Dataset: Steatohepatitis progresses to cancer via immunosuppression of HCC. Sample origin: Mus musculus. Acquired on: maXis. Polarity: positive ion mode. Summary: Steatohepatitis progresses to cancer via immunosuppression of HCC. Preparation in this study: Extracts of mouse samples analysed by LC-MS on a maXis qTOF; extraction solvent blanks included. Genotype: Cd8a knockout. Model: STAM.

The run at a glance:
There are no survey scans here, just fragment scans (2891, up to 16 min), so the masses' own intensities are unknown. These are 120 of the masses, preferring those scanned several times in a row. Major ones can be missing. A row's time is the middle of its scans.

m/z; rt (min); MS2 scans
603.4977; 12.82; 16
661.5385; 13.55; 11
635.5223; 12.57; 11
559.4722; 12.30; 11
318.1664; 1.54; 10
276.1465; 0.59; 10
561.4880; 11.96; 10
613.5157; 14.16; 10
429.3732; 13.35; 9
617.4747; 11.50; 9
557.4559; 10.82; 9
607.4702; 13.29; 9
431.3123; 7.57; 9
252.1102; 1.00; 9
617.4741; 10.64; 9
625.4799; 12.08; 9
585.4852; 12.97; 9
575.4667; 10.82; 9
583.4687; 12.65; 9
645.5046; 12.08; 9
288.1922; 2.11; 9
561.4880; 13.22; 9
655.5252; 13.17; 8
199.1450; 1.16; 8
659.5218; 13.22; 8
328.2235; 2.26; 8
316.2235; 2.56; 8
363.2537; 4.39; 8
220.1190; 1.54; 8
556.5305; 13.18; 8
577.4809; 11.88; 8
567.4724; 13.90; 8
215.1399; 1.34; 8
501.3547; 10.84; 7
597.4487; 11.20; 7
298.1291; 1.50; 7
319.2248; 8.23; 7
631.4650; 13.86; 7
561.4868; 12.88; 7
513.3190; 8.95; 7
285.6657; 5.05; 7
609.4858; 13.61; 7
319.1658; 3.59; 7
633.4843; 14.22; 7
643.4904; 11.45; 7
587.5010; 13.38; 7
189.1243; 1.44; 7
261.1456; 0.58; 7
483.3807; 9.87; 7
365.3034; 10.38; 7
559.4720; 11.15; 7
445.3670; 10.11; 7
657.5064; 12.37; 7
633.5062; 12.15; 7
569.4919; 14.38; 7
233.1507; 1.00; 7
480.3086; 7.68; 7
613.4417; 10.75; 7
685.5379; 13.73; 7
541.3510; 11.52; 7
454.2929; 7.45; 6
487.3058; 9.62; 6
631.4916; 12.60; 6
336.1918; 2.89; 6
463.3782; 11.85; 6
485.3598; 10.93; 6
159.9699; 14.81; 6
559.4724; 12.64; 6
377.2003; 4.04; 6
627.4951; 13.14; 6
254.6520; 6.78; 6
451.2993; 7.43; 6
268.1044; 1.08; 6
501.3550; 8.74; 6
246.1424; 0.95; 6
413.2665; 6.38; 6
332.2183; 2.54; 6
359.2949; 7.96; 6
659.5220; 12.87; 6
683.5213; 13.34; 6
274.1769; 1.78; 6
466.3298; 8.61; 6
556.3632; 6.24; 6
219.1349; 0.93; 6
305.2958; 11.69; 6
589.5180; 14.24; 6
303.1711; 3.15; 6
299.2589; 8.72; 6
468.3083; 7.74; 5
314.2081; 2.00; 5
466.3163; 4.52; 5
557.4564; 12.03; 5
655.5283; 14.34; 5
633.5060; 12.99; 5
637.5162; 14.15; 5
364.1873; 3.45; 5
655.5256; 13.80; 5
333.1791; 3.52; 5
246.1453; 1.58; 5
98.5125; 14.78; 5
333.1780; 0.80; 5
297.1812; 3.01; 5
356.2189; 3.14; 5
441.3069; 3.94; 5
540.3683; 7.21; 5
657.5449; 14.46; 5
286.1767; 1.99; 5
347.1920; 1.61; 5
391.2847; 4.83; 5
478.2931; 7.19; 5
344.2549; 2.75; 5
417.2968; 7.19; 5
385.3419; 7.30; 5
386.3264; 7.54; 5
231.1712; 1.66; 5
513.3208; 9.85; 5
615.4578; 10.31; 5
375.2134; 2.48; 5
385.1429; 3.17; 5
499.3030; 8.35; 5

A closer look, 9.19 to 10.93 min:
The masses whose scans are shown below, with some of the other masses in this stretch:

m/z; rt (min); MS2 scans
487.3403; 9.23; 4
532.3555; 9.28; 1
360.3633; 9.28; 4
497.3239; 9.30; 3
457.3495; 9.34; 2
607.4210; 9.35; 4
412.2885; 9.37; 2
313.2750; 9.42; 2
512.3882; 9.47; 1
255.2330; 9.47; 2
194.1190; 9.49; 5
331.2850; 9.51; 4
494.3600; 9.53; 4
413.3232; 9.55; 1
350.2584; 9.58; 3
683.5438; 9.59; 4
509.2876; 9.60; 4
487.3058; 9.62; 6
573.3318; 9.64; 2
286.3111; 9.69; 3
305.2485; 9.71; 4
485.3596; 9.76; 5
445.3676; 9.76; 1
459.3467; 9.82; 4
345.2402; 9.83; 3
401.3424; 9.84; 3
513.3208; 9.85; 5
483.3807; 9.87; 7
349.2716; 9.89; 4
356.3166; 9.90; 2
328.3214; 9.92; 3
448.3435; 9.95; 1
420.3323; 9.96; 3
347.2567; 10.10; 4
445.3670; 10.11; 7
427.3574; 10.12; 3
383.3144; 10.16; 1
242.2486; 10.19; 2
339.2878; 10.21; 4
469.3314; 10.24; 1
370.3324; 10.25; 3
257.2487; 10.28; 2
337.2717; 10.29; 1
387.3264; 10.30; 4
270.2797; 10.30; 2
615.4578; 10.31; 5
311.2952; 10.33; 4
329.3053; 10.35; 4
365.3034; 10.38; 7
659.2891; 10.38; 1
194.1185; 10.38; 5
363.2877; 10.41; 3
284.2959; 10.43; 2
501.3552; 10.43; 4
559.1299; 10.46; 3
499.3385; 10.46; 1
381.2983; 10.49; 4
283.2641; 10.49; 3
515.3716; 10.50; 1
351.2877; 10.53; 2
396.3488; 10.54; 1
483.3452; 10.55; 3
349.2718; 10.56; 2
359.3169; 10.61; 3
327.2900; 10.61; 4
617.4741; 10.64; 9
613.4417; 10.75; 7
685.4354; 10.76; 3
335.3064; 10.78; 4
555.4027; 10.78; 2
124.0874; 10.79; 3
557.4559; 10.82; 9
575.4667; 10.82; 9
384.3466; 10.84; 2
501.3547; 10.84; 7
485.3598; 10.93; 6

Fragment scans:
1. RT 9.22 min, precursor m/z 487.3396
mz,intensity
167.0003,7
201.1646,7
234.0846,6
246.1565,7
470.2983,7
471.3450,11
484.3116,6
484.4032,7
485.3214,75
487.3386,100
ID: No confident formula. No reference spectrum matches.

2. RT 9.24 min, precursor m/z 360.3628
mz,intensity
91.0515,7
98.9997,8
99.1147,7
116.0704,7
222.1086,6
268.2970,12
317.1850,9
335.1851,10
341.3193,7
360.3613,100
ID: Ion formula probably C25H46N+.

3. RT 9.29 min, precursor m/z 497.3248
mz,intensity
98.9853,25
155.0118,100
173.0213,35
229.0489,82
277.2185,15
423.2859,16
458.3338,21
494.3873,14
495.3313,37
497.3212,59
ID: A weak lead: LPG O-18:1, C24H49O8P, [M+H]+.

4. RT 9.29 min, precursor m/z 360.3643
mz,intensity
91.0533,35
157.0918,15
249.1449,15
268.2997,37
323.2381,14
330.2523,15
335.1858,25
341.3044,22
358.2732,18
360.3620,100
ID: Tentatively Cetalkonium, CCCCCCCCCCCCCCCC[N+](C)(C)Cc1ccccc1 or a related isomer (C25H46N, [M]+). Much of the strong signal is not assigned to this ion.

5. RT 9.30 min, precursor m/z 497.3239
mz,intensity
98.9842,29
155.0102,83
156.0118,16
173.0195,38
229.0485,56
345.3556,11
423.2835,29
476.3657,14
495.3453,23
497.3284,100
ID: A weak lead: LPG O-18:1, C24H49O8P, [M+H]+. This scan alone may not settle the call. Confidence 0.67.
Peak assignments: 98.9842 = H4O4P+; 155.0102 = C3H8O5P+; 173.0195 = C3H10O6P+; 423.2835 = C21H44O6P+; 497.3284 = C24H50O8P+ precursor

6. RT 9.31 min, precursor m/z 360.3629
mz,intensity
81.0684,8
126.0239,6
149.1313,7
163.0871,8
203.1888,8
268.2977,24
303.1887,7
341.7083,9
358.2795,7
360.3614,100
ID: Tentatively Cetalkonium, CCCCCCCCCCCCCCCC[N+](C)(C)Cc1ccccc1 or a related isomer (C25H46N, [M]+).

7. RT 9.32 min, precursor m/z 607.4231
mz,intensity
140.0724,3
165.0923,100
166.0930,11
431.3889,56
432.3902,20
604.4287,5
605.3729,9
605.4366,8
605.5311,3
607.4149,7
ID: Ion formula probably C35H59O8+. This scan alone may not settle the call. Confidence 0.86.
Peak assignments: 165.0923 = C10H13O2+; 431.3889 = C29H51O2+; 607.4149 = C35H59O8+ precursor

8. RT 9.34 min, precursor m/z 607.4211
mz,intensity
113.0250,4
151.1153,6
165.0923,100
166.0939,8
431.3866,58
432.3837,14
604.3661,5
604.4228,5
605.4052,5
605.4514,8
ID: C35H59O8+; most likely C35H58O8 as [M+H]+. No structure assigned. Confidence 0.75. Class: Prenol lipids.
Chance of each structure for C35H58O8 [M+H]+: Cc1c(C)c2c(c(C)c1OC1OC(C(=O)O)C(O)C(O)C1O)CCC(C)(CCCC(C)CCCC(C)CCCC(C)C)O2 (in silico) 20%; not listed 80%
Peak assignments: 113.0250 = C5H5O3+; 165.0923 = C10H13O2+; 431.3866 = C29H51O2+

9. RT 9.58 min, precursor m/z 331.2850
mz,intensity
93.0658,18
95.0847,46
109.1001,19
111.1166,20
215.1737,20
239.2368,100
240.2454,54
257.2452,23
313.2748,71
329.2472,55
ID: Ion formula C19H39O4+; adduct and structure open. Confidence 0.98.
Peak assignments: 95.0847 = C7H11+; 109.1001 = C8H13+; 111.1166 = C8H15+; 239.2368 = C16H31O+; 313.2748 = C19H37O3+

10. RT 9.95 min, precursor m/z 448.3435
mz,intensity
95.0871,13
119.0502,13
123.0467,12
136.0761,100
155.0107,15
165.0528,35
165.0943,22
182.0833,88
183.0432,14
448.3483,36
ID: Ion formula C27H46NO4+; adduct and structure open. Confidence 0.99. Class: Carboxylic acids and derivatives.
Peak assignments: 95.0871 = C7H11+; 119.0502 = C8H7O+; 136.0761 = C8H10NO+; 182.0833 = C9H12NO3+; 183.0432 = C12H7O2+; 448.3483 = C27H46NO4+ precursor

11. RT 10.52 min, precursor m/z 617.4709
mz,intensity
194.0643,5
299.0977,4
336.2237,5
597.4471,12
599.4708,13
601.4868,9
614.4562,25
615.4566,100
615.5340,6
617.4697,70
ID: Ion formula probably C36H66NaO6+. This scan alone may not settle the call.

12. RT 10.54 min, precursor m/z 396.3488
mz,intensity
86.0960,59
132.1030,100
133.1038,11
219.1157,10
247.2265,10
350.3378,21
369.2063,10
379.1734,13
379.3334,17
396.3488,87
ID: Ion formula C24H46NO3+; adduct and structure open. Confidence 0.95. Class: Carboxylic acids and derivatives.
Peak assignments: 86.0960 = C5H12N+; 132.1030 = C6H14NO2+; 247.2265 = C14H31O3+; 396.3488 = C24H46NO3+ precursor

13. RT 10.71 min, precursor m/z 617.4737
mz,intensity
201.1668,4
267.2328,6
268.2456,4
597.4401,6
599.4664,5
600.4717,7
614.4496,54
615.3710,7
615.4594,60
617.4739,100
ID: Ion formula probably C36H66NaO6+. This scan alone may not settle the call.

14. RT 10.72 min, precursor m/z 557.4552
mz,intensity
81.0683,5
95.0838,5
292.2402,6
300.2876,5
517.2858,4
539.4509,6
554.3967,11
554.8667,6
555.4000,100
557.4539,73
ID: Ion formula probably C36H61O4+. This scan alone may not settle the call.

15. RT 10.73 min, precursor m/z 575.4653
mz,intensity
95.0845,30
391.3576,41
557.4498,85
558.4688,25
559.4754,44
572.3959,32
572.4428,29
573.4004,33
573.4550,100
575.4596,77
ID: No confident formula. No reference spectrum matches.

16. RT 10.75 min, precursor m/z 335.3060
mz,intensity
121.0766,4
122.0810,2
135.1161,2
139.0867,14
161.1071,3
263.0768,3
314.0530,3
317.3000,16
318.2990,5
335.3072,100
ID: Ion formula probably C21H39N2O+. This scan alone may not settle the call.

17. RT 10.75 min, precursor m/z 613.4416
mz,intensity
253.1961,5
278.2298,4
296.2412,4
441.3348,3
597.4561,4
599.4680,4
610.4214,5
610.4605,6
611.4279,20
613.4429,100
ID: Ion formula probably C38H61O6+. This scan alone may not settle the call.

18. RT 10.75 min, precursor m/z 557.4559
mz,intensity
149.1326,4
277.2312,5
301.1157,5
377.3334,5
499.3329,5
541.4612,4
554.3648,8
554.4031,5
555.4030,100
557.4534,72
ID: Ion formula probably C36H61O4+. This scan alone may not settle the call.

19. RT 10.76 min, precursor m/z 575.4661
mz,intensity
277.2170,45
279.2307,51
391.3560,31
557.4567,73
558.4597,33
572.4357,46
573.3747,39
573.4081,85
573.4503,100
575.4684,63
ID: Ion formula probably C36H63O5+. This scan alone may not settle the call.

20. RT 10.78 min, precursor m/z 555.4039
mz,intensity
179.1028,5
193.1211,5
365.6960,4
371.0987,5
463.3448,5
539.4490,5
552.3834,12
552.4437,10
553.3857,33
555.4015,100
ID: Ion formula probably C35H55O5+. This scan alone may not settle the call.

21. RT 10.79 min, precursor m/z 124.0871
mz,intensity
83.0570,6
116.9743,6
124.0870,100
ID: Ion formula C6H10N3+; adduct and structure open. This scan alone may not settle the call.

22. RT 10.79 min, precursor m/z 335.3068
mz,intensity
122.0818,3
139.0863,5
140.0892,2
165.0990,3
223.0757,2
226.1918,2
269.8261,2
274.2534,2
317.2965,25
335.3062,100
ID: Ion formula probably C21H39N2O+. This scan alone may not settle the call. Confidence 0.74.
Peak assignments: 139.0863 = C7H11N2O+; 274.2534 = C19H32N+; 317.2965 = C21H37N2+; 335.3062 = C21H39N2O+ precursor

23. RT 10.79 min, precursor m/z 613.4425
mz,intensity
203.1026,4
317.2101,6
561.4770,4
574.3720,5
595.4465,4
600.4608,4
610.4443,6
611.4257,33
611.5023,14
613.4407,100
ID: Ion formula probably C38H61O6+. This scan alone may not settle the call.

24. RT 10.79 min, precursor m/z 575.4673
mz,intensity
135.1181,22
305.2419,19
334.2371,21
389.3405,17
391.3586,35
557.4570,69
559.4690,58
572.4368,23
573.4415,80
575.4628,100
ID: Ion formula probably C36H63O5+. This scan alone may not settle the call.

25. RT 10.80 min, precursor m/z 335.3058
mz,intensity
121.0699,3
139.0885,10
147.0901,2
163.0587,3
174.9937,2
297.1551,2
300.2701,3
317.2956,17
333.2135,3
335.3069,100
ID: Ion formula probably C21H39N2O+. This scan alone may not settle the call. Confidence 0.74.
Peak assignments: 139.0885 = C7H11N2O+; 300.2701 = C21H34N+; 317.2956 = C21H37N2+; 335.3069 = C21H39N2O+ precursor

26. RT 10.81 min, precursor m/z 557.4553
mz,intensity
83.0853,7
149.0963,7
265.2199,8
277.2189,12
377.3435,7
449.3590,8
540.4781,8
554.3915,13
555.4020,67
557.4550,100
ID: Ion formula probably C36H61O4+. This scan alone may not settle the call.

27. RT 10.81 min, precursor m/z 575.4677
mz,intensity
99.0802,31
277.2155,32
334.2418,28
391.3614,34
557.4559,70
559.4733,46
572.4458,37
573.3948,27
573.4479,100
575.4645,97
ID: Ion formula probably C36H63O5+.

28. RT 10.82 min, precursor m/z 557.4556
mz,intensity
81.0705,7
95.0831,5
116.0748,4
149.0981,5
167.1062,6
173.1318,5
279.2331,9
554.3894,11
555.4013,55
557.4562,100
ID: Ion formula probably C36H61O4+. This scan alone may not settle the call.

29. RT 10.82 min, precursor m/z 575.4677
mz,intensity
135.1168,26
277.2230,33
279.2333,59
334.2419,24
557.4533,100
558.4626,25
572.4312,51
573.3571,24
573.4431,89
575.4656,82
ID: Ion formula probably C36H63O5+. This scan alone may not settle the call.

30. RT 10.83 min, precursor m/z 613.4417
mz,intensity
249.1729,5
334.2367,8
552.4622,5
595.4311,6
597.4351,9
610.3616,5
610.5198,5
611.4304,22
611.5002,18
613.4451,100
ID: Ion formula probably C38H61O6+. This scan alone may not settle the call.

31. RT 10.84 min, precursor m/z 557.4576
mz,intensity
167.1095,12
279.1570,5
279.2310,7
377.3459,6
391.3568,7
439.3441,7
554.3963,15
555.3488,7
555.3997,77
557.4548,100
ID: Ion formula probably C36H61O4+. This scan alone may not settle the call.

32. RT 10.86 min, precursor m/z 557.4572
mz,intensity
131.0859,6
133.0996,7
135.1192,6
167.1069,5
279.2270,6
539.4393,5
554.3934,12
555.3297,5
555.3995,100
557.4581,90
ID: Ion formula probably C36H61O4+. This scan alone may not settle the call.

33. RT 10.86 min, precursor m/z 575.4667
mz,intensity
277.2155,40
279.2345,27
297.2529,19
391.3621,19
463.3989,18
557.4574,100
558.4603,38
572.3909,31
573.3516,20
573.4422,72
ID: Ion formula probably C36H63O5+. This scan alone may not settle the call.

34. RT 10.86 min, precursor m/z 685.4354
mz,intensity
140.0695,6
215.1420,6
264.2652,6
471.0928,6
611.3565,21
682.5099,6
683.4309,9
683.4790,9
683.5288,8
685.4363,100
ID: Ion formula probably C42H63NaO4P+. This ion alone may not settle the call.

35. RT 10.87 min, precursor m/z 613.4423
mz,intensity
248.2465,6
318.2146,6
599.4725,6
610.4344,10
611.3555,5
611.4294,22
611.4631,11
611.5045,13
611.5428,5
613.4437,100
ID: Ion formula probably C38H61O6+. This scan alone may not settle the call.

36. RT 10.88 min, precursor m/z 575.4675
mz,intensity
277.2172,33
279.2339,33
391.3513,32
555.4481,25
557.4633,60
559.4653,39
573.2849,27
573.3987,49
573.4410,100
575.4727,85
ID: Ion formula probably C36H63O5+. This scan alone may not settle the call.

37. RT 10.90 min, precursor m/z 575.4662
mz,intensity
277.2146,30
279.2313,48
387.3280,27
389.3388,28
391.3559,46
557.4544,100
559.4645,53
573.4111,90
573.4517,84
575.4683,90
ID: Ion formula probably C36H63O5+. This scan alone may not settle the call. Confidence 0.78.
Peak assignments: 277.2146 = C18H29O2+; 279.2313 = C18H31O2+; 387.3280 = C26H43O2+; 389.3388 = C26H45O2+; 391.3559 = C26H47O2+; 557.4544 = C36H61O4+; 575.4683 = C36H63O5+ precursor

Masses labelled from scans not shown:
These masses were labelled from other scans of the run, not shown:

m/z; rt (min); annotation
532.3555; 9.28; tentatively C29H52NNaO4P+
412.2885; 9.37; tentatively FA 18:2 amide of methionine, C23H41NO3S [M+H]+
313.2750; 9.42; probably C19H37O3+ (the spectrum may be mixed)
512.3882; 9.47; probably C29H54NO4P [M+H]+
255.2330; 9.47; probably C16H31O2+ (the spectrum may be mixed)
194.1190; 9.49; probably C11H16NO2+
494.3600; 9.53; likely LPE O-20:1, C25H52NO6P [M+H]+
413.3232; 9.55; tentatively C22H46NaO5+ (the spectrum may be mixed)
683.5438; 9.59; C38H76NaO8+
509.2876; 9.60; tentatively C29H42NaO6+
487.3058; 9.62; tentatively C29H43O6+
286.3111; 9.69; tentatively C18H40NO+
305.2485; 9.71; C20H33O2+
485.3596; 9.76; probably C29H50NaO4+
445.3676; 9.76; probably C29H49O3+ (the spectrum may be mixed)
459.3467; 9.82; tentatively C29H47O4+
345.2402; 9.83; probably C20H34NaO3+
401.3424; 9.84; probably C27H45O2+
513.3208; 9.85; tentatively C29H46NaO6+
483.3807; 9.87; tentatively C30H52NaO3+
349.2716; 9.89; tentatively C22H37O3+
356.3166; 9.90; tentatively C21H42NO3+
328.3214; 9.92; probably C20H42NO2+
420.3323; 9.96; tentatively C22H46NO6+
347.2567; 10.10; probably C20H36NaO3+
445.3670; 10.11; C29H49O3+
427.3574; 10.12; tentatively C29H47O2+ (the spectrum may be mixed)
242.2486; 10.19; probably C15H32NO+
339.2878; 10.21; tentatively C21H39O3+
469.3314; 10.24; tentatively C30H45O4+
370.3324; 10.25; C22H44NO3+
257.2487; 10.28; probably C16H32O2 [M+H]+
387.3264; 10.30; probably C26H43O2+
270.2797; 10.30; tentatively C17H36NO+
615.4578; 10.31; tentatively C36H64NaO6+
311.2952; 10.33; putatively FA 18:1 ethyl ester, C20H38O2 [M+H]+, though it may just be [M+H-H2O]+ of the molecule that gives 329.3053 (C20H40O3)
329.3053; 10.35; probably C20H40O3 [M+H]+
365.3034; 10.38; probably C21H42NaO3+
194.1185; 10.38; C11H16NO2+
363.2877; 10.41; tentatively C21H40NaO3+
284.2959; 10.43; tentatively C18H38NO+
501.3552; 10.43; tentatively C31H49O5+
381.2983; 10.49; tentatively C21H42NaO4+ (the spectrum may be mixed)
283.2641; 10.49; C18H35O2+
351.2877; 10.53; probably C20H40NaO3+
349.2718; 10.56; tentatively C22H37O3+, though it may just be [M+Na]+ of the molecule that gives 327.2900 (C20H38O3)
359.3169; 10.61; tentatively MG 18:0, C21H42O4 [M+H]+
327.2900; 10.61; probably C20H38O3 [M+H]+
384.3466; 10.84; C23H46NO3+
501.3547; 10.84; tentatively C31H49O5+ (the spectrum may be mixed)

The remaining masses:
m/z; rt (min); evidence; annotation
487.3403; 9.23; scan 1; not assigned
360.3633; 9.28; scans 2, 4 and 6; tentatively Cetalkonium or an isomer, C25H46N [M]+ (the spectrum may be mixed), usually a lab contaminant
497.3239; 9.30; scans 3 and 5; tentatively LPG O-18:1, C24H49O8P [M+H]+
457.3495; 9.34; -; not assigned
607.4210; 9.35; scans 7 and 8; probably C35H58O8 [M+H]+
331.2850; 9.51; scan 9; C19H39O4+
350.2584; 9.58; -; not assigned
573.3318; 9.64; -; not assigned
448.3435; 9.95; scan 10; C27H46NO4+
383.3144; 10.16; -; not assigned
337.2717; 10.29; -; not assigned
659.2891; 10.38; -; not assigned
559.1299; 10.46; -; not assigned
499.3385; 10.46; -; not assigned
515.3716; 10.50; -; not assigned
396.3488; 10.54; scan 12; C24H46NO3+
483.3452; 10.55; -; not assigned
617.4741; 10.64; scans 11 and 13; tentatively C36H66NaO6+
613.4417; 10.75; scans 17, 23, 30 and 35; tentatively C38H61O6+
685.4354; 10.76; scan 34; tentatively C42H63NaO4P+
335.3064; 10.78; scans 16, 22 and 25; tentatively C21H39N2O+
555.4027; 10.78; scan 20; tentatively C35H55O5+
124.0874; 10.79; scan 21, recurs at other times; probably C6H10N3+ (perhaps background, or a peak's tail)
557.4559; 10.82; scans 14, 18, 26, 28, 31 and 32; tentatively C36H61O4+
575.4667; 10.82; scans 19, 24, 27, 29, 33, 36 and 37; tentatively C36H63O5+
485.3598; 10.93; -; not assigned